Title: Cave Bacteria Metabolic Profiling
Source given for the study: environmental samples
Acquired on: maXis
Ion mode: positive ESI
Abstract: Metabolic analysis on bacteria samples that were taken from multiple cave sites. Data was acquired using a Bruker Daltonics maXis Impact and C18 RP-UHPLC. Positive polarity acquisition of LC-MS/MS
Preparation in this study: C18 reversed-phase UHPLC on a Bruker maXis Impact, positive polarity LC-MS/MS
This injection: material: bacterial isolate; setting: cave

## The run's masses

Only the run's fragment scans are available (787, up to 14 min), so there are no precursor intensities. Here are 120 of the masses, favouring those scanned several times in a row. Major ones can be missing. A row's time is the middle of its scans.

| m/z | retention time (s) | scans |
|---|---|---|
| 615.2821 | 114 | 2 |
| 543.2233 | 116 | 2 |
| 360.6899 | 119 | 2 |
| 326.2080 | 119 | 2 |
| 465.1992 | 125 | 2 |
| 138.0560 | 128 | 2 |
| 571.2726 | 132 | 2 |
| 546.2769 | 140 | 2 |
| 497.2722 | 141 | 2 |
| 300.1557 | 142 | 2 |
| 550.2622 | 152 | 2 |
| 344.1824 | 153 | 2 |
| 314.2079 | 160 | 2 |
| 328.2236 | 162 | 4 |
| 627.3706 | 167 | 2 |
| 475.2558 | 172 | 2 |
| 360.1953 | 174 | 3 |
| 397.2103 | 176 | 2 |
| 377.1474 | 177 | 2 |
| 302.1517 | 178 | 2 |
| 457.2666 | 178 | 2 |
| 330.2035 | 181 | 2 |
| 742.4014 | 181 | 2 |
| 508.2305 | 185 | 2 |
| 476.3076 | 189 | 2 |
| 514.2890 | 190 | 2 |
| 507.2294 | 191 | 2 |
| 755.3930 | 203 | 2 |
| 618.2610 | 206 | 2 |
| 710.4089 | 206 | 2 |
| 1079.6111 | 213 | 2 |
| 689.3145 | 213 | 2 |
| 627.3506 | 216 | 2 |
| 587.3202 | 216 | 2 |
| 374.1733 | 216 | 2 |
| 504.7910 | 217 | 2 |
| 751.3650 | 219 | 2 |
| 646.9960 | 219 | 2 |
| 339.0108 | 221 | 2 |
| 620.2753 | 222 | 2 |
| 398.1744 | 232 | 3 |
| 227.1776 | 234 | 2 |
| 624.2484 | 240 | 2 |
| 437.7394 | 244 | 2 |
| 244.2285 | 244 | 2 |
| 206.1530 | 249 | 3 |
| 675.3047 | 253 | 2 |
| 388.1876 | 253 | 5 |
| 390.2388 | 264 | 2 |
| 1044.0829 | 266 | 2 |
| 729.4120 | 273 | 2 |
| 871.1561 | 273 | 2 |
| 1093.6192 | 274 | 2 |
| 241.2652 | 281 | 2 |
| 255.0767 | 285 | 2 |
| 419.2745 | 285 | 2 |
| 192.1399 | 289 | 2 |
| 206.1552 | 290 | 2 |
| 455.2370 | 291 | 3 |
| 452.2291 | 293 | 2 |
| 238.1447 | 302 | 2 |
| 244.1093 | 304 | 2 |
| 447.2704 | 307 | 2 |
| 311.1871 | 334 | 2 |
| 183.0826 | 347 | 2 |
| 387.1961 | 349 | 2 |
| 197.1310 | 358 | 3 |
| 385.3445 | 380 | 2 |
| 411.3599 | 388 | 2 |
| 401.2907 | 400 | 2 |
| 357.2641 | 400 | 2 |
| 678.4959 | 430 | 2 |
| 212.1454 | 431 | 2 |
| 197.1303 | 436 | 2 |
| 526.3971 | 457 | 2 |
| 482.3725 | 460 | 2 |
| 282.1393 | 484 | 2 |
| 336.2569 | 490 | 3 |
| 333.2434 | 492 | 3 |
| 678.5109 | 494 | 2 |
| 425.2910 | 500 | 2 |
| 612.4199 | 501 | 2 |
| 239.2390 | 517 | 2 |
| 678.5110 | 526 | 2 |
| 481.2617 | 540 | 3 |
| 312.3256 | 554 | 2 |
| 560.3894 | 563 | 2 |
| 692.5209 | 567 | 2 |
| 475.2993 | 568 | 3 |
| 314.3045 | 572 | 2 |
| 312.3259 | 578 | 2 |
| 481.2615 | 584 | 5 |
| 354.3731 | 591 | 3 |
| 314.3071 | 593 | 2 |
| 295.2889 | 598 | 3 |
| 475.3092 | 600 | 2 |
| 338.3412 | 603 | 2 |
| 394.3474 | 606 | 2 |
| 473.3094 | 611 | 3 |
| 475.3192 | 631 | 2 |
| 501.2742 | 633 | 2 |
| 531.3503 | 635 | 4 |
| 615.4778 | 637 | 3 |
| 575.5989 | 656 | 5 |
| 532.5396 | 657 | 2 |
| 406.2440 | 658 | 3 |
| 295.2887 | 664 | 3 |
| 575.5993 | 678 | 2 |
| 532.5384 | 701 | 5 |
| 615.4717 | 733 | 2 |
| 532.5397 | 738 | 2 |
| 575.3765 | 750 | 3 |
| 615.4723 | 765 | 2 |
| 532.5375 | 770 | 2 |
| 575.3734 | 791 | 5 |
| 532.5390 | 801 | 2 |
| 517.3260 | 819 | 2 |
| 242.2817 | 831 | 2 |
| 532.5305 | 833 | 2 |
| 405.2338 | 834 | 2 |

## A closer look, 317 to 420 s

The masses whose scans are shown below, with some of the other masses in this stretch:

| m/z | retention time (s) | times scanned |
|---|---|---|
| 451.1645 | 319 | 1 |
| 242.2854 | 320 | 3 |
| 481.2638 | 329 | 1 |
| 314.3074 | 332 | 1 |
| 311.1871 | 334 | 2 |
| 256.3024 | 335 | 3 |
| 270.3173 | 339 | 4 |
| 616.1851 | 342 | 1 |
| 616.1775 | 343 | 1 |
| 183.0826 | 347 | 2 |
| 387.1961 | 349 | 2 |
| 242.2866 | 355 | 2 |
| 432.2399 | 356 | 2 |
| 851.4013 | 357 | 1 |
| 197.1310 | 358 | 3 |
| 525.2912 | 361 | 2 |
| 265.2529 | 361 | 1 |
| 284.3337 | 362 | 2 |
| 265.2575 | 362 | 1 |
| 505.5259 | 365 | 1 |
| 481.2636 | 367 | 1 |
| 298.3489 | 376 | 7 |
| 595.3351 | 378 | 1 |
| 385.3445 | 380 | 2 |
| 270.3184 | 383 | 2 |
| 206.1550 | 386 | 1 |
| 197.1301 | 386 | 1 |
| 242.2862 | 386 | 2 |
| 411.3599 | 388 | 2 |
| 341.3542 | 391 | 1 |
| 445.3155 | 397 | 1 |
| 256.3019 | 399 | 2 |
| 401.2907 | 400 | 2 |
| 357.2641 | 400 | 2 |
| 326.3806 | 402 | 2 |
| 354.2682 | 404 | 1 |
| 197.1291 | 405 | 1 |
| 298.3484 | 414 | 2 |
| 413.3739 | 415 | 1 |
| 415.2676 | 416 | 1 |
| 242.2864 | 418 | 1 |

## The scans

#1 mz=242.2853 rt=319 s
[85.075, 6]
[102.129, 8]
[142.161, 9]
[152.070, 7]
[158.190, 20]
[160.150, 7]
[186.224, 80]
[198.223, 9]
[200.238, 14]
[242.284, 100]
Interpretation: Best ion formula, uncertain: C16H36N+. Estimated probability 0.85. Class: Organonitrogen compounds.
Assigned peaks:
- 102.129 C6H16N+
- 142.161 C9H20N+
- 158.190 C10H24N+ (loss of C6H12)
- 186.224 C12H28N+ (loss of C4H8)
- 198.223 C13H28N+ (loss of C3H8)
- 200.238 C13H30N+ (loss of C3H6)
- 242.284 C16H36N+ precursor

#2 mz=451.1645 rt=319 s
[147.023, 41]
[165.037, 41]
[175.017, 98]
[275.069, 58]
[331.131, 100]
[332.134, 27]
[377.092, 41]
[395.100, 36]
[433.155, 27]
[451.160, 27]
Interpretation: Mass differences fit H2O to 433.155, C4H8 to 395.100. No formula scored well. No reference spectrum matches.

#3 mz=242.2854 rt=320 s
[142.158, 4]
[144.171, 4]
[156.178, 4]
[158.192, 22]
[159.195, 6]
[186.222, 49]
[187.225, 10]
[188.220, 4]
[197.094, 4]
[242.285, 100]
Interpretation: Best ion formula, uncertain: C16H36N+. Estimated probability 0.85. Class: Organonitrogen compounds.
Assigned peaks:
- 142.158 C9H20N+
- 158.192 C10H24N+ (loss of C6H12)
- 186.222 C12H28N+ (loss of C4H8)
- 242.285 C16H36N+ precursor

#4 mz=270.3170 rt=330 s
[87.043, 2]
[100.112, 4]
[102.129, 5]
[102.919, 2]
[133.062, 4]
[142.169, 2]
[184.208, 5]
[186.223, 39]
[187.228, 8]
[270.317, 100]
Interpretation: Best ion formula, uncertain: C18H40N+. Estimated probability 0.85.
Assigned peaks:
- 100.112 C6H14N+
- 102.129 C6H16N+
- 184.208 C12H26N+ (loss of C6H14)
- 186.223 C12H28N+ (loss of C6H12)
- 270.317 C18H40N+ precursor

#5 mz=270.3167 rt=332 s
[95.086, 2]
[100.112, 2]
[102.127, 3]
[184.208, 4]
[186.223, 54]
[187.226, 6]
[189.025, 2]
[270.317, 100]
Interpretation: Best ion formula, uncertain: C18H40N+. Estimated probability 0.64. Class: Organonitrogen compounds.
Assigned peaks:
- 100.112 C6H14N+
- 102.127 C6H16N+
- 184.208 C12H26N+ (loss of C6H14)
- 186.223 C12H28N+ (loss of C6H12)
- 270.317 C18H40N+ precursor

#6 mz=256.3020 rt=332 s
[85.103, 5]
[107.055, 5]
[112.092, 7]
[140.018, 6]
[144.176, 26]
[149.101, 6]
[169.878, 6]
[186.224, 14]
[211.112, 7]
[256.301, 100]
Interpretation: Best ion formula, uncertain: C17H38N+. A better scan would help confirm this.

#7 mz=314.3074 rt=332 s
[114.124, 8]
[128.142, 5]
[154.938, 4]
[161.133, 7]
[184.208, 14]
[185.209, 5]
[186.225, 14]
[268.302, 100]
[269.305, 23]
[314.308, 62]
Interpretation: C19H40NO2+; most likely C19H39NO2 as [M+H]+. No structure assigned. A better scan would help confirm this. Estimated probability 0.76.
Assigned peaks:
- 128.142 C8H18N+
- 161.133 C12H17+
- 184.208 C12H26N+
- 268.302 C18H38N+ (loss of CH2O2)
- 314.308 C19H40NO2+ precursor

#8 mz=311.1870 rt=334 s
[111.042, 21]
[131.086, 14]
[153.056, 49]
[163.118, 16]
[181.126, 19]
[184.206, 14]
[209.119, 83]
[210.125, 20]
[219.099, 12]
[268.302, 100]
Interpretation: Composition C17H27O5+; not identified further. A better scan would help confirm this. Much of the strong signal is not assigned to this ion.

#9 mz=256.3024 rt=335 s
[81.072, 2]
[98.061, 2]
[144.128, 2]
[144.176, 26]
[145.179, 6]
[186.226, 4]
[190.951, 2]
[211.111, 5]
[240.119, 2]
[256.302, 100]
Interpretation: Best ion formula, uncertain: C17H38N+. A better scan would help confirm this. Estimated probability 0.69.
Assigned peaks:
- 144.176 C9H22N+
- 256.302 C17H38N+ precursor

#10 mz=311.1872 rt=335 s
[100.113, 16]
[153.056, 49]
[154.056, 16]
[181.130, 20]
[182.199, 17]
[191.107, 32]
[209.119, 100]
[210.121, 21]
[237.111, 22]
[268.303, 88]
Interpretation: Composition C17H27O5+; not identified further. A better scan would help confirm this. Much of the strong signal is not assigned to this ion.

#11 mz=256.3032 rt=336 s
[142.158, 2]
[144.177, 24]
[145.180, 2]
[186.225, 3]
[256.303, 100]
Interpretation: Fragments with one fitting formula: 144.177 C9H22N+. No formula scored well. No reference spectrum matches.

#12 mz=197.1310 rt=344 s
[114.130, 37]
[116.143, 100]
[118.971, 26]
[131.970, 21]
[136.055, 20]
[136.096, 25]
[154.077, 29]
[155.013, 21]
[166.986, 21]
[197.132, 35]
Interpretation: Fragments with one fitting formula: 116.143 C7H18N+. No formula scored well. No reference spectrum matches.

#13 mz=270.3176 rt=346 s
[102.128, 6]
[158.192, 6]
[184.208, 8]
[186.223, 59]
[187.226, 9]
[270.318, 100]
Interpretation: Best ion formula, uncertain: C18H40N+. A better scan would help confirm this. Estimated probability 0.81.
Assigned peaks:
- 102.128 C6H16N+
- 158.192 C10H24N+
- 186.223 C12H28N+ (loss of C6H12)
- 270.318 C18H40N+ precursor

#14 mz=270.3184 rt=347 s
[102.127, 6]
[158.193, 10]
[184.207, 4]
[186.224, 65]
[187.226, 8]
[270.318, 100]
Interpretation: Best ion formula, uncertain: C18H40N+. A better scan would help confirm this. Estimated probability 0.77.
Assigned peaks:
- 102.127 C6H16N+
- 184.207 C12H26N+ (loss of C6H14)
- 186.224 C12H28N+ (loss of C6H12)
- 270.318 C18H40N+ precursor

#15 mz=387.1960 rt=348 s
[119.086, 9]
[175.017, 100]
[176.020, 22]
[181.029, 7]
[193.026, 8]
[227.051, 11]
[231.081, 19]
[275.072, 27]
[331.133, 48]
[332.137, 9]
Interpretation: Best ion formula, uncertain: C19H32O6P+.

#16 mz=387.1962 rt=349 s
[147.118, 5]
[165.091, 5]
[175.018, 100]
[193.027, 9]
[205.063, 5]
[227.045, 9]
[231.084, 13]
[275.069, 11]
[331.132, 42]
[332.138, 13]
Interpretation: Best ion formula, uncertain: C19H32O6P+.

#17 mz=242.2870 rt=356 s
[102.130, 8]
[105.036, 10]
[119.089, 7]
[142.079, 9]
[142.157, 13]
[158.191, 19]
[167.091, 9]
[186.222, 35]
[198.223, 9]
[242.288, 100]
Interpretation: Fragments with one fitting formula: 158.191 C10H24N+, 102.130 C6H16N+. No formula scored well. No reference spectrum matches.

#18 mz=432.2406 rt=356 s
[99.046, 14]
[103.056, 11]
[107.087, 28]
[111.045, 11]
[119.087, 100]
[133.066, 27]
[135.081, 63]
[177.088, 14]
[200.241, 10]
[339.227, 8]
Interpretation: Best ion formula, uncertain: C24H34NO6+. Estimated probability 0.89.
Assigned peaks:
- 99.046 C5H7O2+
- 103.056 C8H7+
- 107.087 C8H11+
- 111.045 C6H7O2+
- 119.087 C9H11+
- 133.066 C9H9O+
- 135.081 C9H11O+

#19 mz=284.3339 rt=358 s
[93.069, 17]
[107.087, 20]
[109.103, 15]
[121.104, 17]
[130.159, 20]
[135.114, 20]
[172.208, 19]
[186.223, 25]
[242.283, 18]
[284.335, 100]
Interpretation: Best ion formula, uncertain: C19H42N+. A better scan would help confirm this. Much of the strong signal is not assigned to this ion.

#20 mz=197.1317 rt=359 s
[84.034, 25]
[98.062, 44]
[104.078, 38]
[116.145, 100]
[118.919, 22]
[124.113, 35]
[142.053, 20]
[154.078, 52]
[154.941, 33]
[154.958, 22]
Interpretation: Fragments with one fitting formula: 124.113 C8H14N+, 116.145 C7H18N+. No formula scored well. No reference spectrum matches.

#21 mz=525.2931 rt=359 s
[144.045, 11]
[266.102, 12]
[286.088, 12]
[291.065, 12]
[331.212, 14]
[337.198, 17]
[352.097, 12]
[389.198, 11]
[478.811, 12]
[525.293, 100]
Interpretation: Best ion formula, uncertain: C23H46N2O9P+. This ion alone may not settle the call. Estimated probability 0.68.
Assigned peaks:
- 144.045 C9H6NO+
- 266.102 C13H16NO5+
- 525.293 C23H46N2O9P+ precursor

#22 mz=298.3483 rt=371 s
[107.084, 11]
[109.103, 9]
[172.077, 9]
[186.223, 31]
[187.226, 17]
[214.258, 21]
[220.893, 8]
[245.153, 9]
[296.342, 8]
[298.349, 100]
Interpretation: Best ion formula, uncertain: C20H44N+. A better scan would help confirm this.

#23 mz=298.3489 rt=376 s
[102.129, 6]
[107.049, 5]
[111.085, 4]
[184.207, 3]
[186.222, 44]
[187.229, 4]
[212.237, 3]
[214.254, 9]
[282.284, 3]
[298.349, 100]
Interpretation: Best ion formula, uncertain: C20H44N+. Estimated probability 0.66. Class: Organonitrogen compounds.
Assigned peaks:
- 102.129 C6H16N+
- 184.207 C12H26N+
- 186.222 C12H28N+
- 212.237 C14H30N+ (loss of C6H14)
- 214.254 C14H32N+ (loss of C6H12)
- 298.349 C20H44N+ precursor

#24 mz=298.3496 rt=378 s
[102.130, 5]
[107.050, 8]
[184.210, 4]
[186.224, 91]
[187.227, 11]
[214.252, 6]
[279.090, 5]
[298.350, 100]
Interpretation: Composition C20H44N+; not identified further. A better scan would help confirm this. Estimated probability 0.95.
Assigned peaks:
- 186.224 C12H28N+
- 214.252 C14H32N+ (loss of C6H12)
- 298.350 C20H44N+ precursor

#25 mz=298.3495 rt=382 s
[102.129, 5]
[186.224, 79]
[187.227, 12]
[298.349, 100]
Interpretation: Best ion formula, uncertain: C20H44N+. Estimated probability 0.72. Class: Organonitrogen compounds.
Assigned peaks:
- 102.129 C6H16N+
- 186.224 C12H28N+
- 298.349 C20H44N+ precursor

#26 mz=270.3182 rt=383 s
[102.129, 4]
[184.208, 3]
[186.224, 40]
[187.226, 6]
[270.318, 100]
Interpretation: Composition C18H40N+; not identified further. A better scan would help confirm this.

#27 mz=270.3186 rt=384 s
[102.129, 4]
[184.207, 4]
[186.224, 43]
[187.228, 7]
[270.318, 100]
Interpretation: Best ion formula, uncertain: C18H40N+. A better scan would help confirm this.

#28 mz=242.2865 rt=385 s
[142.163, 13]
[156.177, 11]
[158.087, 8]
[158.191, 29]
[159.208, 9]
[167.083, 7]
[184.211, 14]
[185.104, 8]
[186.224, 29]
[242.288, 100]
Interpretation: Mass differences fit C4H8 to 186.224. Fragments with one fitting formula: 158.191 C10H24N+. No formula scored well. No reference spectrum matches.

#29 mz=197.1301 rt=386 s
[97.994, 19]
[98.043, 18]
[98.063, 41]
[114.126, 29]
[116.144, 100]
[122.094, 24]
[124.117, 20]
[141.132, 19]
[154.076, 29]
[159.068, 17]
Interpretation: Fragments with one fitting formula: 116.144 C7H18N+. No formula scored well. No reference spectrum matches.

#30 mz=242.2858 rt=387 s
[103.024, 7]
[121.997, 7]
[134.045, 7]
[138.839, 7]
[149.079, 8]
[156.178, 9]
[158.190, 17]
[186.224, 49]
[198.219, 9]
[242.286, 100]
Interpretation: Best ion formula, uncertain: C16H36N+. A better scan would help confirm this.

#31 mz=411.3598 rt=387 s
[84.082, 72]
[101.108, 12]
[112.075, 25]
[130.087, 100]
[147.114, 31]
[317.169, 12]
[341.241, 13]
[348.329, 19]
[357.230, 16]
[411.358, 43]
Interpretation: C24H47N2O3+; most likely C24H46N2O3 as [M+H]+. No structure assigned. Estimated probability 0.83.
Assigned peaks:
- 84.082 C5H10N+
- 101.108 C5H13N2+
- 112.075 C6H10NO+
- 130.087 C6H12NO2+
- 147.114 C6H15N2O2+
- 348.329 C23H42NO+ (loss of CH5NO2)
- 411.358 C24H47N2O3+ precursor

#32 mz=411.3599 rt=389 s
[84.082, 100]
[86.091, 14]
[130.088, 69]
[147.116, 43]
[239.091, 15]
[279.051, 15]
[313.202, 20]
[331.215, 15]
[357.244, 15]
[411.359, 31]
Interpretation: C24H47N2O3+; most likely C24H46N2O3 as [M+H]+. No structure assigned. Estimated probability 0.74. Class: Carboxylic acids and derivatives.
Assigned peaks:
- 84.082 C5H10N+
- 130.088 C6H12NO2+
- 147.116 C11H15+
- 411.359 C24H47N2O3+ precursor

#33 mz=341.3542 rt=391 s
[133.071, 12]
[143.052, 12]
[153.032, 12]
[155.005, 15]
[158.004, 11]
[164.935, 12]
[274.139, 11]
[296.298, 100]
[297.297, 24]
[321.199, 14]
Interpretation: Best ion formula, uncertain: C21H45N2O+. A better scan would help confirm this. Much of the strong signal is not assigned to this ion.

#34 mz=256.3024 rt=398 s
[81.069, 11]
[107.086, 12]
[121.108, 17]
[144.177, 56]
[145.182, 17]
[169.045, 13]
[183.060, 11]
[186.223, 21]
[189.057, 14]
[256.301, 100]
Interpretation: Best ion formula, uncertain: C17H38N+. A better scan would help confirm this.

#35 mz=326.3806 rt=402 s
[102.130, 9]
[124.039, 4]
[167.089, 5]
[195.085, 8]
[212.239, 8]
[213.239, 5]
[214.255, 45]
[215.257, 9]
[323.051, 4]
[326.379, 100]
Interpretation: Best ion formula, uncertain: C22H48N+. A better scan would help confirm this. Estimated probability 0.81.
Assigned peaks:
- 212.239 C14H30N+
- 214.255 C14H32N+
- 326.379 C22H48N+ precursor

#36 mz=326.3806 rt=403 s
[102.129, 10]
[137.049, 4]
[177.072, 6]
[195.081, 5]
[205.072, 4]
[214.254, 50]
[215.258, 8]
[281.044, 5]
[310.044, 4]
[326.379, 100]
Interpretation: Best ion formula, uncertain: C22H48N+. A better scan would help confirm this. Estimated probability 0.79.
Assigned peaks:
- 102.129 C6H16N+
- 214.254 C14H32N+
- 326.379 C22H48N+ precursor

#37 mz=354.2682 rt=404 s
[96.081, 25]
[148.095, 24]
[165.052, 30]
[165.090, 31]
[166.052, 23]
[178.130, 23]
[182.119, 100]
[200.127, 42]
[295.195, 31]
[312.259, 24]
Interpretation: Best ion formula, uncertain: C20H36NO4+. A better scan would help confirm this. Much of the strong signal is not assigned to this ion.

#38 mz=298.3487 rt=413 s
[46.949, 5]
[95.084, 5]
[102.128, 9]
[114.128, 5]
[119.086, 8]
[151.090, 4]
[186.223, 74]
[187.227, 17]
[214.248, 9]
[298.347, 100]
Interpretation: Best ion formula, uncertain: C20H44N+. Estimated probability 0.66.
Assigned peaks:
- 102.128 C6H16N+
- 114.128 C7H16N+
- 186.223 C12H28N+
- 298.347 C20H44N+ precursor

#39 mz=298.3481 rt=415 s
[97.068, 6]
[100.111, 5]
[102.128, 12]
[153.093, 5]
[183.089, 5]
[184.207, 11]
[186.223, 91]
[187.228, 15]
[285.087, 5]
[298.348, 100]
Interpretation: Best ion formula, uncertain: C20H44N+. Estimated probability 0.57.
Assigned peaks:
- 100.111 C6H14N+
- 102.128 C6H16N+
- 184.207 C12H26N+
- 186.223 C12H28N+
- 298.348 C20H44N+ precursor

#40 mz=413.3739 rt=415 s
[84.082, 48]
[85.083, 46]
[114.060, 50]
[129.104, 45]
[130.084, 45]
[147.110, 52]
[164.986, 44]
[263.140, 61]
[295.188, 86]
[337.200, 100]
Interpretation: Best ion formula, uncertain: C24H49N2O3+. A better scan would help confirm this. Much of the strong signal is not assigned to this ion.

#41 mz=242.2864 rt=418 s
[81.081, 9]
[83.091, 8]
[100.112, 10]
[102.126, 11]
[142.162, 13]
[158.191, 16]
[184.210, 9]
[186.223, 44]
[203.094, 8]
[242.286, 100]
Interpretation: Best ion formula, uncertain: C16H36N+. A better scan would help confirm this.

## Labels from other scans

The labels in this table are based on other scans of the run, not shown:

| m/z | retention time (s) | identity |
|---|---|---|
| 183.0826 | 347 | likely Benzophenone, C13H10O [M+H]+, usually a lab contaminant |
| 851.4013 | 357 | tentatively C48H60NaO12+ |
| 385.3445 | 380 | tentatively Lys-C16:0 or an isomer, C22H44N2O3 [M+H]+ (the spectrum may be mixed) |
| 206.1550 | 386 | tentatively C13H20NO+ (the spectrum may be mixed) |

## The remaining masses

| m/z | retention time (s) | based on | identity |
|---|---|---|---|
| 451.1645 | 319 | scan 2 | not assigned |
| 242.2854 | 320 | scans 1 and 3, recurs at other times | tentatively C16H36N+ (perhaps background, or a peak's tail) |
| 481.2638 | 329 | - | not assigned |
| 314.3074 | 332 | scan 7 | probably C19H39NO2 [M+H]+ |
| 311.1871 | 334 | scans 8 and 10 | probably C17H27O5+ (the spectrum may be mixed) |
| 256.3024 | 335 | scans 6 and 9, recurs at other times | tentatively C17H38N+ (perhaps background, or a peak's tail) |
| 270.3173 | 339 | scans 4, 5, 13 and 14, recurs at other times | tentatively C18H40N+ (perhaps background, or a peak's tail) |
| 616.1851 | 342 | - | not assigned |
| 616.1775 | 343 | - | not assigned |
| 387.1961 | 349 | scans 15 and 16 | tentatively C19H32O6P+ |
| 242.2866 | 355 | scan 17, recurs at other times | not assigned (perhaps background, or a peak's tail) |
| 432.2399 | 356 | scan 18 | tentatively C24H34NO6+ |
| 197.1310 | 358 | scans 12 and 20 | not assigned |
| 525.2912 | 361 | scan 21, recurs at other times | tentatively C23H46N2O9P+ (perhaps background, or a peak's tail) |
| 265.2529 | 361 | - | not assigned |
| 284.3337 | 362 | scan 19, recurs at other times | tentatively C19H42N+ (the spectrum may be mixed) (perhaps background, or a peak's tail) |
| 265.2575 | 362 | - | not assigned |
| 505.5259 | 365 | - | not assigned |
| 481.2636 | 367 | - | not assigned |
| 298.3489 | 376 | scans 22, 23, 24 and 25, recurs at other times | tentatively C20H44N+ (perhaps background, or a peak's tail) |
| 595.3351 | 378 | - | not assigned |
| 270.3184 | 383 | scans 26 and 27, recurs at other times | probably C18H40N+ (perhaps background, or a peak's tail) |
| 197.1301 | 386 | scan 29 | not assigned |
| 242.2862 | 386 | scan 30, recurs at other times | tentatively C16H36N+ (perhaps background, or a peak's tail) |
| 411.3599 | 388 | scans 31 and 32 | probably C24H46N2O3 [M+H]+ |
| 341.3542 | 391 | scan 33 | tentatively C21H45N2O+ (the spectrum may be mixed) |
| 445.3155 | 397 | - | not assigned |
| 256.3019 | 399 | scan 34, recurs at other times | tentatively C17H38N+ (perhaps background, or a peak's tail) |
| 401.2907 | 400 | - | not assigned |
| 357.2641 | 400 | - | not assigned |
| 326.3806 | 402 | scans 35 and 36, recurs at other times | tentatively C22H48N+ (perhaps background, or a peak's tail) |
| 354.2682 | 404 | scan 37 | tentatively C20H36NO4+ (the spectrum may be mixed) |
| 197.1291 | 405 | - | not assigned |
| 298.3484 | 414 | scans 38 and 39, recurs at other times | tentatively C20H44N+ (perhaps background, or a peak's tail) |
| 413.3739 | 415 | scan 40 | tentatively C24H49N2O3+ (the spectrum may be mixed) |
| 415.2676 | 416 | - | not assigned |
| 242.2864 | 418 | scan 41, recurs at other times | tentatively C16H36N+ (perhaps background, or a peak's tail) |